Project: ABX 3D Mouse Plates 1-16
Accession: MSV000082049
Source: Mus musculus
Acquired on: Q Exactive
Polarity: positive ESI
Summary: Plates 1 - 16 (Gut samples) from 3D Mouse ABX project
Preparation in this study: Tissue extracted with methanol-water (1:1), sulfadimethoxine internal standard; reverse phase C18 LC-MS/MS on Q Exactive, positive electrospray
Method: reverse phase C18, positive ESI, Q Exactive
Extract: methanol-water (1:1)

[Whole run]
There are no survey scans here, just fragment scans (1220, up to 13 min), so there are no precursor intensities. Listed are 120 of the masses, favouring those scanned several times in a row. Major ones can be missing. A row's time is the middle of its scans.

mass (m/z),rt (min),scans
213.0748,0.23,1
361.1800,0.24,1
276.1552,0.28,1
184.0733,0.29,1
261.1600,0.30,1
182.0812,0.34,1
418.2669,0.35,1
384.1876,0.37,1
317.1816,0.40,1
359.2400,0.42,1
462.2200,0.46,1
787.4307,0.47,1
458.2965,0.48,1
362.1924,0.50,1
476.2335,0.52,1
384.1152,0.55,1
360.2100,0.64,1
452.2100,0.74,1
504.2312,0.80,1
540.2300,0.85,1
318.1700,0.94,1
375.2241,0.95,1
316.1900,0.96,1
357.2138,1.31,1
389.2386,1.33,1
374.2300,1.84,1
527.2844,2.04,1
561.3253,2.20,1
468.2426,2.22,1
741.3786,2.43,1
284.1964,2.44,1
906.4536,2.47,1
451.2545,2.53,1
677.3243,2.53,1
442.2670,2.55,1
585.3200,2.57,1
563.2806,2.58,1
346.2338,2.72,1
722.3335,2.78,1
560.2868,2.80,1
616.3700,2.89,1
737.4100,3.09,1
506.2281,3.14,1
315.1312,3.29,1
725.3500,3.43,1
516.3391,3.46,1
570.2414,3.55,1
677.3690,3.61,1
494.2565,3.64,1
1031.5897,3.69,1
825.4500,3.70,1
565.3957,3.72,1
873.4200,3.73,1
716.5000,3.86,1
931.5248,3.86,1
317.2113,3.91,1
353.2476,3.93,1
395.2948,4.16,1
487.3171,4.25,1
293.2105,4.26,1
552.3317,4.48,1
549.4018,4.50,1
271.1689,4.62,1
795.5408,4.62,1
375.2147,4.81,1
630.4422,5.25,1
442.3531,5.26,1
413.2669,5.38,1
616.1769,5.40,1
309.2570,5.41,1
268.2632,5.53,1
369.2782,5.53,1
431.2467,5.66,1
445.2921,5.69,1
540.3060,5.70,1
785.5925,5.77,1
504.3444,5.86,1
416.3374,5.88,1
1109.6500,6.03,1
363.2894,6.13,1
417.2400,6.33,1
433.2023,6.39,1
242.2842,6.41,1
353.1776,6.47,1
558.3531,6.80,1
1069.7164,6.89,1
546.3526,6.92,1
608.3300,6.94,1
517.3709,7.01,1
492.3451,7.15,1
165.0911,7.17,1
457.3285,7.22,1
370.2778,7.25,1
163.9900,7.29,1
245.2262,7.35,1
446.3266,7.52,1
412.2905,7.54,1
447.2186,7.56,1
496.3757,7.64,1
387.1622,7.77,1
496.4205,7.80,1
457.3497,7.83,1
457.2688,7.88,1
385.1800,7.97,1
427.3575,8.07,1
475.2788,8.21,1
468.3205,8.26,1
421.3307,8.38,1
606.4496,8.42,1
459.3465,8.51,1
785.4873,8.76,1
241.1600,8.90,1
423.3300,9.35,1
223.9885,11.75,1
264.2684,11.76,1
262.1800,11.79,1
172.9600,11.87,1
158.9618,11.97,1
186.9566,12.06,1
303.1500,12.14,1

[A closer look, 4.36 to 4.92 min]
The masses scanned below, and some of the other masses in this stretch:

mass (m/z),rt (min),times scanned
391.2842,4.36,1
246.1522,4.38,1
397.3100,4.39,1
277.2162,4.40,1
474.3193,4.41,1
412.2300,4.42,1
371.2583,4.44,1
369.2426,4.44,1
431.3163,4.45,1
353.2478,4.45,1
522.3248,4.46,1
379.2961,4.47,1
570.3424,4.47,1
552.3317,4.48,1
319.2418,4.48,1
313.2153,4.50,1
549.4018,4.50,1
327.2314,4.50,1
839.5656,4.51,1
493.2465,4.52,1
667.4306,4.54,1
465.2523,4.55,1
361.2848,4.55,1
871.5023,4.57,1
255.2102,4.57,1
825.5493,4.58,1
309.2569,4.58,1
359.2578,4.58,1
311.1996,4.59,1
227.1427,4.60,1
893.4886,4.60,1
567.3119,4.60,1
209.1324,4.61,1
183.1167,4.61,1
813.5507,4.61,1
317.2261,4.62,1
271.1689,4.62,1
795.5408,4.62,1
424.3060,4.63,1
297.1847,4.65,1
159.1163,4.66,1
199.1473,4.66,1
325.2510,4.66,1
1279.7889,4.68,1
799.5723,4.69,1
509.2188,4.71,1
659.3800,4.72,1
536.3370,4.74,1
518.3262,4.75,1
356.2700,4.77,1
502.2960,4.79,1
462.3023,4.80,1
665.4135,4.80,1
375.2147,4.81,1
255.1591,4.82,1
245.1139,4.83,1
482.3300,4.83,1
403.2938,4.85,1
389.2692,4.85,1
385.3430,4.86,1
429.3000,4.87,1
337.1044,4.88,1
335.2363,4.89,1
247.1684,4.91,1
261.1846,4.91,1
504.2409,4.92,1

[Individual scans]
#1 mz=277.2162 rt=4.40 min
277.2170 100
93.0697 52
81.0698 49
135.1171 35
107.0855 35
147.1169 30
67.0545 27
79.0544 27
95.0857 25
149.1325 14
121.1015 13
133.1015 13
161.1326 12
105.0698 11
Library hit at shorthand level: FA 18:3;O | C18H30O3 | [M+H-H2O]+.
Assigned peaks:
- 67.0545 C5H7+
- 79.0544 C6H7+ (loss of C12H22O2)
- 81.0698 C6H9+ (loss of C12H20O2)
- 93.0697 C7H9+ (loss of C11H20O2)
- 95.0857 C7H11+ (loss of C11H18O2)
- 105.0698 C8H9+ (loss of C10H20O2)
- 107.0855 C8H11+ (loss of C10H18O2)
- 121.1015 C9H13+ (loss of C9H16O2)
- 133.1015 C10H13+ (loss of C8H16O2)
- 135.1171 C10H15+ (loss of C8H14O2)
- 147.1169 C11H15+ (loss of C7H14O2)
- 149.1325 C11H17+ (loss of C7H12O2)
- 161.1326 C12H17+ (loss of C6H12O2)
- 277.2170 precursor

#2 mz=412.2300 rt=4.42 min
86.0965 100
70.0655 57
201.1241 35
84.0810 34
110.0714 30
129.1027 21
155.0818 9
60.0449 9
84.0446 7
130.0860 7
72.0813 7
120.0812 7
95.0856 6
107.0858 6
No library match. No formula scored well. By mass alone: 155.0818 C7H11N2O2+, 130.0860 C6H12NO2+, 120.0812 C8H10N+, 110.0714 C5H8N3+, 107.0858 C8H11+, 95.0856 C7H11+, 86.0965 C5H12N+, 84.0810 C5H10N+, 84.0446 C4H6NO+, 72.0813 C4H10N+, 70.0655 C4H8N+, 60.0449 C2H6NO+. Often a marker: 110.0714 (histidine immonium), 86.0965 (leucine or isoleucine immonium), 84.0810 (lysine or pipecolate immonium); isomers are possible.

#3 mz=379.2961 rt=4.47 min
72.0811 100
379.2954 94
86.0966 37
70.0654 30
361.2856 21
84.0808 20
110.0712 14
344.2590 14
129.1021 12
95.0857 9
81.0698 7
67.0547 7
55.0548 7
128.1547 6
Composition C22H39N2O3+; not identified further. Estimated probability 0.99.
Assigned peaks:
- 55.0548 C4H7+
- 67.0547 C5H7+
- 70.0654 C4H8N+
- 72.0811 C4H10N+
- 81.0698 C6H9+
- 84.0808 C5H10N+
- 86.0966 C5H12N+
- 95.0857 C7H11+
- 344.2590 C22H34NO2+ (loss of H2O + NH3)
- 361.2856 C22H37N2O2+ (loss of H2O)
- 379.2954 precursor

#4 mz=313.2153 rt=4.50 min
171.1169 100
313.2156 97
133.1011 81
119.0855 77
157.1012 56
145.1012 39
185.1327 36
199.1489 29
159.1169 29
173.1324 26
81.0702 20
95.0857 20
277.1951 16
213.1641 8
Tentative composition C21H29O2+. Estimated probability 0.81.
Assigned peaks:
- 81.0702 C6H9+
- 95.0857 C7H11+
- 119.0855 C9H11+ (loss of C12H18O2)
- 133.1011 C10H13+ (loss of C11H16O2)
- 145.1012 C11H13+ (loss of C10H16O2)
- 157.1012 C12H13+ (loss of C9H16O2)
- 159.1169 C12H15+ (loss of C9H14O2)
- 171.1169 C13H15+ (loss of C8H14O2)
- 173.1324 C13H17+ (loss of C8H12O2)
- 185.1327 C14H17+ (loss of C7H12O2)
- 199.1489 C15H19+ (loss of C6H10O2)
- 213.1641 C16H21+ (loss of C5H8O2)
- 277.1951 C21H25+ (loss of 2 H2O)
- 313.2156 precursor

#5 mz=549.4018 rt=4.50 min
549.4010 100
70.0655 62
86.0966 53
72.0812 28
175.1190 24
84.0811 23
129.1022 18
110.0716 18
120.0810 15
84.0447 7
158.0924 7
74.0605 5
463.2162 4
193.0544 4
Tentative composition C30H53N4O5+. Estimated probability 0.72.
Assigned peaks:
- 70.0655 C4H8N+
- 72.0812 C4H10N+
- 74.0605 C3H8NO+
- 84.0447 C4H6NO+
- 84.0811 C5H10N+
- 86.0966 C5H12N+
- 110.0716 C5H8N3+
- 120.0810 C8H10N+
- 158.0924 C6H12N3O2+
- 175.1190 C6H15N4O2+
- 549.4010 precursor
Possible structures for C30H52N4O5 [M+H]+ (probability):
- 0.07 Arg-HDCA, CC(CCC(=O)NC(CCCNC(=N)N)C(=O)O)C1CCC2C3CC(O)C4CC(O)CCC4(C)C3CCC12C (in silico)
- 0.06 Arg-DCA, CC(CCC(=O)NC(CCCNC(=N)N)C(=O)O)C1CCC2C3CCC4CC(O)CCC4(C)C3CC(O)C12C
- 0.87 not listed

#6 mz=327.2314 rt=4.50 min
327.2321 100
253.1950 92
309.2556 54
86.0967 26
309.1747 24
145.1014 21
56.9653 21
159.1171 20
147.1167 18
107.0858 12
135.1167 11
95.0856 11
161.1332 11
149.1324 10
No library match. No formula scored well. By mass alone: 161.1332 C12H17+, 159.1171 C12H15+, 149.1324 C11H17+, 147.1167 C11H15+, 145.1014 C11H13+, 135.1167 C10H15+, 107.0858 C8H11+, 95.0856 C7H11+, 86.0967 C5H12N+. Often a marker: 86.0967 (leucine or isoleucine immonium); isomers are possible.

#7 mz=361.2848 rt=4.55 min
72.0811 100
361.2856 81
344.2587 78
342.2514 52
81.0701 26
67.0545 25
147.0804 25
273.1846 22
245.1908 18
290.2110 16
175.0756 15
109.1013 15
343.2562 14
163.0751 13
Composition C22H37N2O2+; not identified further. Estimated probability 0.99.
Assigned peaks:
- 67.0545 C5H7+
- 72.0811 C4H10N+
- 81.0701 C6H9+
- 109.1013 C8H13+
- 147.0804 C10H11O+
- 163.0751 C10H11O2+ (loss of C12H26N2)
- 175.0756 C11H11O2+ (loss of C11H26N2)
- 245.1908 C17H25O+ (loss of C5H12N2O)
- 273.1846 C18H25O2+ (loss of C4H12N2)
- 290.2110 C18H28NO2+ (loss of C4H9N)
- 344.2587 C22H34NO2+ (loss of NH3)
- 361.2856 precursor

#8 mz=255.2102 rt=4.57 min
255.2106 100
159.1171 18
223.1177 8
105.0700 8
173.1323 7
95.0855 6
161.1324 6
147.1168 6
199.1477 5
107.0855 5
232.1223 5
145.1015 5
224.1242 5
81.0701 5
Composition C19H27+; not identified further. Estimated probability 0.96.
Assigned peaks:
- 81.0701 C6H9+ (loss of C13H18)
- 95.0855 C7H11+ (loss of C12H16)
- 105.0700 C8H9+ (loss of C11H18)
- 107.0855 C8H11+ (loss of C11H16)
- 145.1015 C11H13+ (loss of C8H14)
- 147.1168 C11H15+ (loss of C8H12)
- 159.1171 C12H15+ (loss of C7H12)
- 161.1324 C12H17+ (loss of C7H10)
- 173.1323 C13H17+ (loss of C6H10)
- 199.1477 C15H19+ (loss of C4H8)
- 255.2106 precursor
Possible structures (probability):
- 0.17 Androsterone, CC12CCC3C(CCC4CC(O)CCC43C)C1CCC2=O as [M+H-2H2O]+
- 0.16 CC12CCCC1C1=CC=C3C=CCCC3(C)C1CC2 as [M+H]+
- 0.67 not listed

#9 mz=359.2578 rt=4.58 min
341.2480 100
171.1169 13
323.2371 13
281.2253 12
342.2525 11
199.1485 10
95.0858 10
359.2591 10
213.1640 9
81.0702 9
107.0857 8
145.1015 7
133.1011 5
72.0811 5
Composition C23H35O3+; not identified further. Estimated probability 1.00. Likely class: Steroids and steroid derivatives.
Assigned peaks:
- 81.0702 C6H9+
- 95.0858 C7H11+
- 107.0857 C8H11+
- 133.1011 C10H13+
- 145.1015 C11H13+
- 171.1169 C13H15+ (loss of C10H20O3)
- 199.1485 C15H19+ (loss of C8H16O3)
- 213.1640 C16H21+ (loss of C7H14O3)
- 323.2371 C23H31O+ (loss of 2 H2O)
- 341.2480 C23H33O2+ (loss of H2O)
- 359.2591 precursor

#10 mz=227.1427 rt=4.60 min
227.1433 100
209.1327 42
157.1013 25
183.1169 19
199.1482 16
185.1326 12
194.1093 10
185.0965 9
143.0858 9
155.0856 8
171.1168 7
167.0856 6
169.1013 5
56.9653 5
Composition C16H19O+; not identified further. Estimated probability 1.00.
Assigned peaks:
- 143.0858 C11H11+ (loss of C5H8O)
- 155.0856 C12H11+ (loss of C4H8O)
- 157.1013 C12H13+ (loss of C4H6O)
- 167.0856 C13H11+ (loss of C3H8O)
- 169.1013 C13H13+ (loss of C3H6O)
- 171.1168 C13H15+ (loss of C3H4O)
- 183.1169 C14H15+ (loss of C2H4O)
- 185.0965 C13H13O+ (loss of C3H6)
- 185.1326 C14H17+ (loss of C2H2O)
- 194.1093 C15H14+•
- 199.1482 C15H19+ (loss of CO)
- 209.1327 C16H17+ (loss of H2O)
- 227.1433 precursor

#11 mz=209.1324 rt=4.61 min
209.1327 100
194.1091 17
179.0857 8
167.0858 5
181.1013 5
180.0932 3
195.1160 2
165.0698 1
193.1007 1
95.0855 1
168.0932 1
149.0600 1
Composition C16H17+; not identified further. Estimated probability 0.99.
Assigned peaks:
- 95.0855 C7H11+ (loss of C9H6)
- 165.0698 C13H9+ (loss of C3H8)
- 167.0858 C13H11+ (loss of C3H6)
- 179.0857 C14H11+ (loss of C2H6)
- 180.0932 C14H12+•
- 181.1013 C14H13+ (loss of C2H4)
- 193.1007 C15H13+ (loss of CH4)
- 194.1091 C15H14+•
- 209.1327 precursor

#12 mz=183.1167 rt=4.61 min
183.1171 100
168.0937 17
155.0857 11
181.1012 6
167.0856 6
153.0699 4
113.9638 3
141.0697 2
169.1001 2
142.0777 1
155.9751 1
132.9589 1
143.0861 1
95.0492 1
Composition C14H15+; not identified further. Estimated probability 1.00.
Assigned peaks:
- 141.0697 C11H9+ (loss of C3H6)
- 143.0861 C11H11+ (loss of C3H4)
- 153.0699 C12H9+ (loss of C2H6)
- 155.0857 C12H11+ (loss of C2H4)
- 167.0856 C13H11+ (loss of CH4)
- 168.0937 C13H12+•
- 183.1171 precursor

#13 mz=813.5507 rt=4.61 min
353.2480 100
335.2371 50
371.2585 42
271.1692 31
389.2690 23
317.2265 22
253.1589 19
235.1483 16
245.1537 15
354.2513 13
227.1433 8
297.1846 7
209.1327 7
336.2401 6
Composition C48H77O10+; not identified further. Estimated probability 1.00. Likely class: Steroids and steroid derivatives.
Assigned peaks:
- 209.1327 C16H17+
- 227.1433 C16H19O+
- 235.1483 C18H19+
- 245.1537 C16H21O2+
- 253.1589 C18H21O+
- 271.1692 C18H23O2+
- 297.1846 C20H25O2+
- 317.2265 C24H29+
- 335.2371 C24H31O+
- 353.2480 C24H33O2+
- 371.2585 C24H35O3+
- 389.2690 C24H37O4+

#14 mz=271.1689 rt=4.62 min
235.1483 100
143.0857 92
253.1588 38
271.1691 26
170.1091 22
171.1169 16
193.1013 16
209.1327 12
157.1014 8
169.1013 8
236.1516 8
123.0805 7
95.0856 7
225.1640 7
Composition C18H23O2+; not identified further. Estimated probability 0.99.
Assigned peaks:
- 95.0856 C7H11+ (loss of C11H12O2)
- 123.0805 C8H11O+ (loss of C10H12O)
- 143.0857 C11H11+ (loss of C7H12O2)
- 157.1014 C12H13+ (loss of C6H10O2)
- 169.1013 C13H13+ (loss of C5H10O2)
- 170.1091 C13H14+•
- 171.1169 C13H15+ (loss of C5H8O2)
- 193.1013 C15H13+
- 209.1327 C16H17+ (loss of C2H6O2)
- 225.1640 C17H21+ (loss of CH2O2)
- 235.1483 C18H19+ (loss of 2 H2O)
- 253.1588 C18H21O+ (loss of H2O)
- 271.1691 precursor

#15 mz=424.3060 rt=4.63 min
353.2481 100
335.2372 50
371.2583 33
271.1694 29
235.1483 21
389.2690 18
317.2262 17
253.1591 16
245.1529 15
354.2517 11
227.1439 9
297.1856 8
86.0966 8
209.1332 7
[M+NH4]+ of C24H38O5; best candidate, uncertain: 7-Ketodeoxycholic acid, CC(CCC(=O)O)C1CCC2C3C(=O)CC4CC(O)CCC4(C)C3CC(O)C12C. Estimated probability 0.66. Likely class: Steroids and steroid derivatives.
Assigned peaks:
- 209.1332 C16H17+
- 227.1439 C16H19O+
- 335.2372 C24H31O+
- 353.2481 C24H33O2+
- 371.2583 C24H35O3+ (loss of 2 H2O + NH3)
- 389.2690 C24H37O4+ (loss of H2O + NH3)
Possible structures for C24H38O5 [M+NH4]+ (probability):
- 0.66 7-Ketodeoxycholic acid, CC(CCC(=O)O)C1CCC2C3C(=O)CC4CC(O)CCC4(C)C3CC(O)C12C
- 0.34 not listed

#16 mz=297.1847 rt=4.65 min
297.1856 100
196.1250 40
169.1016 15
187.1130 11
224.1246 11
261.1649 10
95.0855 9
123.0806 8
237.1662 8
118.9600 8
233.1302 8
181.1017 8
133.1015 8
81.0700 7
Tentative composition C20H25O2+. Estimated probability 0.83.
Assigned peaks:
- 81.0700 C6H9+
- 95.0855 C7H11+
- 123.0806 C8H11O+ (loss of C12H14O)
- 133.1015 C10H13+ (loss of C10H12O2)
- 169.1016 C13H13+ (loss of C7H12O2)
- 181.1017 C14H13+ (loss of C6H12O2)
- 196.1250 C15H16+•
- 261.1649 C20H21+ (loss of 2 H2O)
- 297.1856 precursor

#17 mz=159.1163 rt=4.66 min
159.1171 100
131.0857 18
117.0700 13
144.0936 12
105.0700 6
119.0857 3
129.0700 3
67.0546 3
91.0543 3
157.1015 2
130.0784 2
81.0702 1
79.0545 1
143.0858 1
Composition C12H15+; not identified further. Estimated probability 1.00.
Assigned peaks:
- 67.0546 C5H7+ (loss of C7H8)
- 79.0545 C6H7+ (loss of C6H8)
- 81.0702 C6H9+ (loss of C6H6)
- 91.0543 C7H7+ (loss of C5H8)
- 105.0700 C8H9+ (loss of C4H6)
- 117.0700 C9H9+ (loss of C3H6)
- 119.0857 C9H11+ (loss of C3H4)
- 129.0700 C10H9+ (loss of C2H6)
- 130.0784 C10H10+•
- 131.0857 C10H11+ (loss of C2H4)
- 143.0858 C11H11+ (loss of CH4)
- 144.0936 C11H12+•
- 159.1171 precursor

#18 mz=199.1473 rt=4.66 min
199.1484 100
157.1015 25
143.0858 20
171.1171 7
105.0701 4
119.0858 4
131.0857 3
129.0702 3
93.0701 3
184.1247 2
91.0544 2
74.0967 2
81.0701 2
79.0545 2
Composition C15H19+; not identified further. Estimated probability 1.00.
Assigned peaks:
- 79.0545 C6H7+ (loss of C9H12)
- 81.0701 C6H9+ (loss of C9H10)
- 91.0544 C7H7+ (loss of C8H12)
- 93.0701 C7H9+ (loss of C8H10)
- 105.0701 C8H9+ (loss of C7H10)
- 119.0858 C9H11+ (loss of C6H8)
- 129.0702 C10H9+ (loss of C5H10)
- 131.0857 C10H11+ (loss of C5H8)
- 143.0858 C11H11+ (loss of C4H8)
- 157.1015 C12H13+ (loss of C3H6)
- 171.1171 C13H15+ (loss of C2H4)
- 199.1484 precursor

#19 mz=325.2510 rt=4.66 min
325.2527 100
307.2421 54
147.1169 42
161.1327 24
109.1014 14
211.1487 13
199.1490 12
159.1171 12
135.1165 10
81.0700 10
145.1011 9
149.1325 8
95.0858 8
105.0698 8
Composition C23H33O+; not identified further. Estimated probability 0.98.
Assigned peaks:
- 81.0700 C6H9+
- 95.0858 C7H11+
- 105.0698 C8H9+
- 109.1014 C8H13+
- 135.1165 C10H15+ (loss of C13H18O)
- 145.1011 C11H13+ (loss of C12H20O)
- 147.1169 C11H15+ (loss of C12H18O)
- 149.1325 C11H17+ (loss of C12H16O)
- 159.1171 C12H15+ (loss of C11H18O)
- 161.1327 C12H17+ (loss of C11H16O)
- 199.1490 C15H19+ (loss of C8H14O)
- 211.1487 C16H19+ (loss of C7H14O)
- 307.2421 C23H31+ (loss of H2O)
- 325.2527 precursor
Possible structures (probability):
- 0.06 CC12CCC(O)CC1=CCC1C2CCC2(C)C1CC1CCCC(=O)C12 as [M+H-H2O]+
- 0.05 CC12CCC(O)CC1CCC1C2CCC23CC4CC4C(=O)C2CCC13 as [M+H-H2O]+
- 0.03 CC12CCC3C(C(=O)CC4CC(O)CCC43C)C1CCC2CCCC=O as [M+H-2H2O]+
- 0.86 not listed

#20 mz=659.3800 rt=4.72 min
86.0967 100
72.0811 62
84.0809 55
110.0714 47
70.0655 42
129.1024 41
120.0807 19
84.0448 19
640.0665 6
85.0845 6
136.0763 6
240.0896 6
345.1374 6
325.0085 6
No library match. Candidate ion formulas, none certain: C38H51N4O6+, score 0.14. By mass alone: 136.0763 C8H10NO+, 120.0807 C8H10N+, 110.0714 C5H8N3+, 86.0967 C5H12N+, 84.0809 C5H10N+, 84.0448 C4H6NO+, 72.0811 C4H10N+, 70.0655 C4H8N+. Often a marker: 120.0807 (phenylalanine immonium), 110.0714 (histidine immonium), 86.0967 (leucine or isoleucine immonium); isomers are possible.

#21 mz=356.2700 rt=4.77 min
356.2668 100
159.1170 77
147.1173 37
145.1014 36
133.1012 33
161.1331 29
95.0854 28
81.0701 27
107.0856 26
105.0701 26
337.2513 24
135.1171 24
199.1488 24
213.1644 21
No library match. Candidate ion formulas, none certain: C22H34N3O+, score 0.39. By mass alone: 161.1331 C12H17+, 159.1170 C12H15+, 147.1173 C11H15+, 145.1014 C11H13+, 135.1171 C10H15+, 133.1012 C10H13+, 107.0856 C8H11+, 105.0701 C8H9+, 95.0854 C7H11+, 81.0701 C6H9+.

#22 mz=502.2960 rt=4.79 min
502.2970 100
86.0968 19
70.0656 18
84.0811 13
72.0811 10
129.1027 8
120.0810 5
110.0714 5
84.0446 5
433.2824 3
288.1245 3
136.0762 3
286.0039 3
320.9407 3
Ion C27H45NNaO4S+, likely [M+Na]+ of C27H45NO4S; structure open. Estimated probability 0.89. Likely class: Steroids and steroid derivatives. This ion alone may not settle the call.
Assigned peaks:
- 70.0656 C4H8N+
- 72.0811 C4H10N+
- 84.0446 C4H6NO+
- 84.0811 C5H10N+
- 86.0968 C5H12N+
- 120.0810 C8H10N+
- 136.0762 C8H10NO+
- 288.1245 C11H23NNaO4S+
- 502.2970 precursor

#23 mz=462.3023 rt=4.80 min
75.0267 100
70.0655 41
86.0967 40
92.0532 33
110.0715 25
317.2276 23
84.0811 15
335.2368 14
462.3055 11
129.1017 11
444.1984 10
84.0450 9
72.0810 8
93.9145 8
Tentative composition C27H44NO3S+. This ion alone may not settle the call. Estimated probability 0.52.
Assigned peaks:
- 70.0655 C4H8N+
- 72.0810 C4H10N+
- 75.0267 C3H7S+
- 84.0450 C4H6NO+
- 84.0811 C5H10N+
- 86.0967 C5H12N+
- 92.0532 C3H10NS+
- 317.2276 C24H29+
- 335.2368 C24H31O+
- 462.3055 precursor

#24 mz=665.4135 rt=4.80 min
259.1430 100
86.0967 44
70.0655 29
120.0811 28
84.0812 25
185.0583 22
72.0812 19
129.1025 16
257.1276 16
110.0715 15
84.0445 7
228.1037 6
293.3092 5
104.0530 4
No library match. No formula scored well. By mass alone: 120.0811 C8H10N+, 110.0715 C5H8N3+, 86.0967 C5H12N+, 84.0812 C5H10N+, 84.0445 C4H6NO+, 72.0812 C4H10N+, 70.0655 C4H8N+. Often a marker: 120.0811 (phenylalanine immonium), 110.0715 (histidine immonium), 86.0967 (leucine or isoleucine immonium); isomers are possible.

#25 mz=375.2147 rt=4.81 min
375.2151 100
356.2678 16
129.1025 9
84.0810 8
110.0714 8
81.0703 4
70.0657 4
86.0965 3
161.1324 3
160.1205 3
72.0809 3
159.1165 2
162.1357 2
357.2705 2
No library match. No formula scored well. By mass alone: 161.1324 C12H17+, 159.1165 C12H15+, 110.0714 C5H8N3+, 86.0965 C5H12N+, 84.0810 C5H10N+, 81.0703 C6H9+, 72.0809 C4H10N+, 70.0657 C4H8N+. Often a marker: 110.0714 (histidine immonium), 86.0965 (leucine or isoleucine immonium), 84.0810 (lysine or pipecolate immonium); isomers are possible.

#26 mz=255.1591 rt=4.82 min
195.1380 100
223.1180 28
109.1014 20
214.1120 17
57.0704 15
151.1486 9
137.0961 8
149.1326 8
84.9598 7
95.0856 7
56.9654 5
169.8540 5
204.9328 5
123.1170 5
Ion C14H23O4+, likely [M+H]+ of C14H22O4; structure open. Estimated probability 0.83.
Assigned peaks:
- 57.0704 C4H9+ (loss of C10H14O4)
- 95.0856 C7H11+ (loss of C7H12O4)
- 109.1014 C8H13+ (loss of C6H10O4)
- 123.1170 C9H15+ (loss of C5H8O4)
- 137.0961 C9H13O+ (loss of C5H10O3)
- 149.1326 C11H17+ (loss of C3H6O4)
- 151.1486 C11H19+ (loss of C3H4O4)
- 195.1380 C12H19O2+ (loss of C2H4O2)

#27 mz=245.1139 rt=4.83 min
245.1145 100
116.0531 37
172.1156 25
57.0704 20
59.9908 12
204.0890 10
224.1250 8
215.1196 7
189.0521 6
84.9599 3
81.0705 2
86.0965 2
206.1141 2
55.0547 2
Tentative composition C11H21N2S2+. Estimated probability 0.84.
Assigned peaks:
- 55.0547 C4H7+ (loss of C7H14N2S2)
- 57.0704 C4H9+ (loss of C7H12N2S2)
- 59.9908 CH2NS+ (loss of C10H19NS)
- 81.0705 C6H9+ (loss of C5H12N2S2)
- 86.0965 C5H12N+ (loss of C6H9NS2)
- 116.0531 C5H10NS+ (loss of C6H11NS)
- 172.1156 C9H18NS+ (loss of C2H3NS)
- 189.0521 C7H13N2S2+ (loss of C4H8)
- 245.1145 precursor
Possible structures for C11H20N2S2 [M+H]+ (probability):
- 0.20 CCCCN(CCCC)C(=S)SCC#N (in silico)
- 0.80 not listed

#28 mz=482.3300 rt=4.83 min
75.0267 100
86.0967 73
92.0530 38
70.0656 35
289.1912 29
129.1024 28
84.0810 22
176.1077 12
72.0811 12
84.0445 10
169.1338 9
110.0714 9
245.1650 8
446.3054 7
Tentatively CSCCNC(=O)CCC(C)C1CCC2C3C(O)C(O)C4CC(O)CCC4(C)C3CCC12C or a related isomer (C27H47NO4S, [M+H]+). Estimated probability 0.51. Likely class: Steroids and steroid derivatives. This scan alone may not settle the call.
Assigned peaks:
- 70.0656 C4H8N+
- 72.0811 C4H10N+
- 75.0267 C3H7S+
- 84.0445 C4H6NO+
- 84.0810 C5H10N+
- 86.0967 C5H12N+
- 92.0530 C3H10NS+
- 176.1077 C11H14NO+
Possible structures for C27H47NO4S [M+H]+ (probability):
- 0.37 CSCCNC(=O)CCC(C)C1CCC2C3C(O)C(O)C4CC(O)CCC4(C)C3CCC12C
- 0.21 CSCCNC(=O)CCC(C)C1CCC2C3C(O)CC4CC(O)CCC4(C)C3CC(O)C12C
- 0.42 not listed

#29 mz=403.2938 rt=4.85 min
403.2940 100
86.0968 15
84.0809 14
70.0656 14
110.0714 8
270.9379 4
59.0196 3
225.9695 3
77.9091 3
Tentative composition C22H40N2NaO3+. This ion alone may not settle the call. Estimated probability 0.71.
Assigned peaks:
- 70.0656 C4H8N+
- 84.0809 C5H10N+
- 86.0968 C5H12N+
- 403.2940 precursor

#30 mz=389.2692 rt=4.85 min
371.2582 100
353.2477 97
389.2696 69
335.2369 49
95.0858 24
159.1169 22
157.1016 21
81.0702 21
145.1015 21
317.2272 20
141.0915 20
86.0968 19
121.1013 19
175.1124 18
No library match. No formula scored well. Losses from the precursor: H2O to 371.2582, 2 H2O to 353.2477, 3 H2O to 335.2369. By mass alone: 159.1169 C12H15+, 157.1016 C12H13+, 145.1015 C11H13+, 141.0915 C8H13O2+, 121.1013 C9H13+, 95.0858 C7H11+, 86.0968 C5H12N+, 81.0702 C6H9+. Often a marker: 86.0968 (leucine or isoleucine immonium); isomers are possible.

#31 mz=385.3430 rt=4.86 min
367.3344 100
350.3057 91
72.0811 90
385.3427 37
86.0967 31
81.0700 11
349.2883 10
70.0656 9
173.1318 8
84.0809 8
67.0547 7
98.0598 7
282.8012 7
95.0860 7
Ion C22H45N2O3+, likely [M+H]+ of C22H44N2O3; structure open. Estimated probability 0.93.
Assigned peaks:
- 67.0547 C5H7+
- 70.0656 C4H8N+
- 72.0811 C4H10N+
- 81.0700 C6H9+
- 84.0809 C5H10N+
- 86.0967 C5H12N+
- 95.0860 C7H11+
- 98.0598 C5H8NO+
- 173.1318 C13H17+
- 350.3057 C22H40NO2+ (loss of H2O + NH3)
- 385.3427 precursor

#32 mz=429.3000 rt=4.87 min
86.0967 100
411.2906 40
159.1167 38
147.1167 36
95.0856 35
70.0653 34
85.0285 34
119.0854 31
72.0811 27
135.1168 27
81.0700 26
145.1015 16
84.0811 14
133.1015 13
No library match. No formula scored well. Losses from the precursor: H2O to 411.2906. By mass alone: 159.1167 C12H15+, 147.1167 C11H15+, 145.1015 C11H13+, 135.1168 C10H15+, 133.1015 C10H13+, 119.0854 C9H11+, 95.0856 C7H11+, 86.0967 C5H12N+, 85.0285 C4H5O2+, 84.0811 C5H10N+, 81.0700 C6H9+, 72.0811 C4H10N+, 70.0653 C4H8N+. Often a marker: 86.0967 (leucine or isoleucine immonium), 70.0653 (proline immonium); isomers are possible.

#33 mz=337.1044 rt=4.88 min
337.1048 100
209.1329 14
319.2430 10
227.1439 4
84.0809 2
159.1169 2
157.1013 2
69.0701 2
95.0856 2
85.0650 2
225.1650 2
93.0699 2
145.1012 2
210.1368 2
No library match. No formula scored well. By mass alone: 159.1169 C12H15+, 157.1013 C12H13+, 145.1012 C11H13+, 95.0856 C7H11+, 93.0699 C7H9+, 85.0650 C5H9O+, 84.0809 C5H10N+, 69.0701 C5H9+. Often a marker: 84.0809 (lysine or pipecolate immonium); isomers are possible.

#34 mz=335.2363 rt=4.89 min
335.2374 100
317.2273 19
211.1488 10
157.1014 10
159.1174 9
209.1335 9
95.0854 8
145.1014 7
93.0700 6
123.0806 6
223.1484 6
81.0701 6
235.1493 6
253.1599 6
Reads as calcium adduct ion (CaC18H35N2O+). Estimated probability 0.50.

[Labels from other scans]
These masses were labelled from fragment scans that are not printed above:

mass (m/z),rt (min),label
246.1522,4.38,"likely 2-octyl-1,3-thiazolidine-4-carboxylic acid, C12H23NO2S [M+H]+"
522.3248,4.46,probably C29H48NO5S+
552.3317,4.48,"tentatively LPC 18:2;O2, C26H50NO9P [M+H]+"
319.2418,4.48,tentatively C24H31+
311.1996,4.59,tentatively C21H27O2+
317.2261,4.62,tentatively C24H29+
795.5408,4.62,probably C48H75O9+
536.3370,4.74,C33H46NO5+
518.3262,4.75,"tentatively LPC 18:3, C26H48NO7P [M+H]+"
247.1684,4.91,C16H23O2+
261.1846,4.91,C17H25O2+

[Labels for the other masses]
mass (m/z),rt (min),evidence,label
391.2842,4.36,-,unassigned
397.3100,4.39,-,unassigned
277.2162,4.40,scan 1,"putatively FA 18:3;O, C18H30O3 [M+H-H2O]+"
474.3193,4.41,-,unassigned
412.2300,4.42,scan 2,unassigned
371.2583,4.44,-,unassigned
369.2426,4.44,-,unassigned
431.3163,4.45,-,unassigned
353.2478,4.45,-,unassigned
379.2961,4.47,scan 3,C22H39N2O3+
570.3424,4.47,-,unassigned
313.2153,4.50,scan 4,tentatively C21H29O2+
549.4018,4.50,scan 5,tentatively C30H53N4O5+
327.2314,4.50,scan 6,unassigned
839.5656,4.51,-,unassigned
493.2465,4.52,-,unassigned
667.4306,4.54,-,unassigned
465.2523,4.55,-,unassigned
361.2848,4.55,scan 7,C22H37N2O2+
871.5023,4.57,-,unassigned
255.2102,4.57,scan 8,C19H27+
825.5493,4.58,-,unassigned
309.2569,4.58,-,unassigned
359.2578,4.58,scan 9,C23H35O3+
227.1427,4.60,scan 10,C16H19O+
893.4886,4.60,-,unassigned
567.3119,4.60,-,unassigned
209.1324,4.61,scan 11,C16H17+
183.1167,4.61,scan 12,C14H15+
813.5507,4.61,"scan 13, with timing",probably [2M+H]+ of the molecule that gives 424.3060 (tentatively 7-Ketodeoxycholic acid)
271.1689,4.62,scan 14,C18H23O2+
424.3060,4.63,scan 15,"tentatively 7-Ketodeoxycholic acid, C24H38O5 [M+NH4]+"
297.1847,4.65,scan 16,tentatively C20H25O2+
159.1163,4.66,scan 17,C12H15+
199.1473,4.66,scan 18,C15H19+
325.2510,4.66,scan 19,C23H33O+
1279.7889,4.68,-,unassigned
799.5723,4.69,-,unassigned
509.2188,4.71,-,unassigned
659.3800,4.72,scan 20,unassigned
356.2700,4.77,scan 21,unassigned
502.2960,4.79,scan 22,probably C27H45NO4S [M+Na]+
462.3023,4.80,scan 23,tentatively C27H44NO3S+
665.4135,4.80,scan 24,unassigned
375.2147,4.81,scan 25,unassigned
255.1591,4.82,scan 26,probably C14H22O4 [M+H]+
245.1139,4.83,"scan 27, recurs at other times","tentatively C11H21N2S2+ (perhaps background, or a peak's tail)"
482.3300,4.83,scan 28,"tentatively CSCCNC(=O)CCC(C)C1CCC2C3C(O)C(O)C4CC(O)CCC4(C)C3CCC12C or an isomer, C27H47NO4S [M+H]+"
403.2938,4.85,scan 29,tentatively C22H40N2NaO3+
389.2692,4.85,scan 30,unassigned
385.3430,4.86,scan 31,probably C22H44N2O3 [M+H]+
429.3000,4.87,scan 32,unassigned
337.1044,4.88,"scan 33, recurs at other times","unassigned (perhaps background, or a peak's tail)"
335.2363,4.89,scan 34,probably a calcium adduct ion
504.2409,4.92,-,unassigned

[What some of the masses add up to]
- At 4.63 min, 2 masses probably come from one molecule, tentatively 7-Ketodeoxycholic acid (C24H38O5): 424.3060 [M+NH4]+ and 813.5507 [2M+H]+.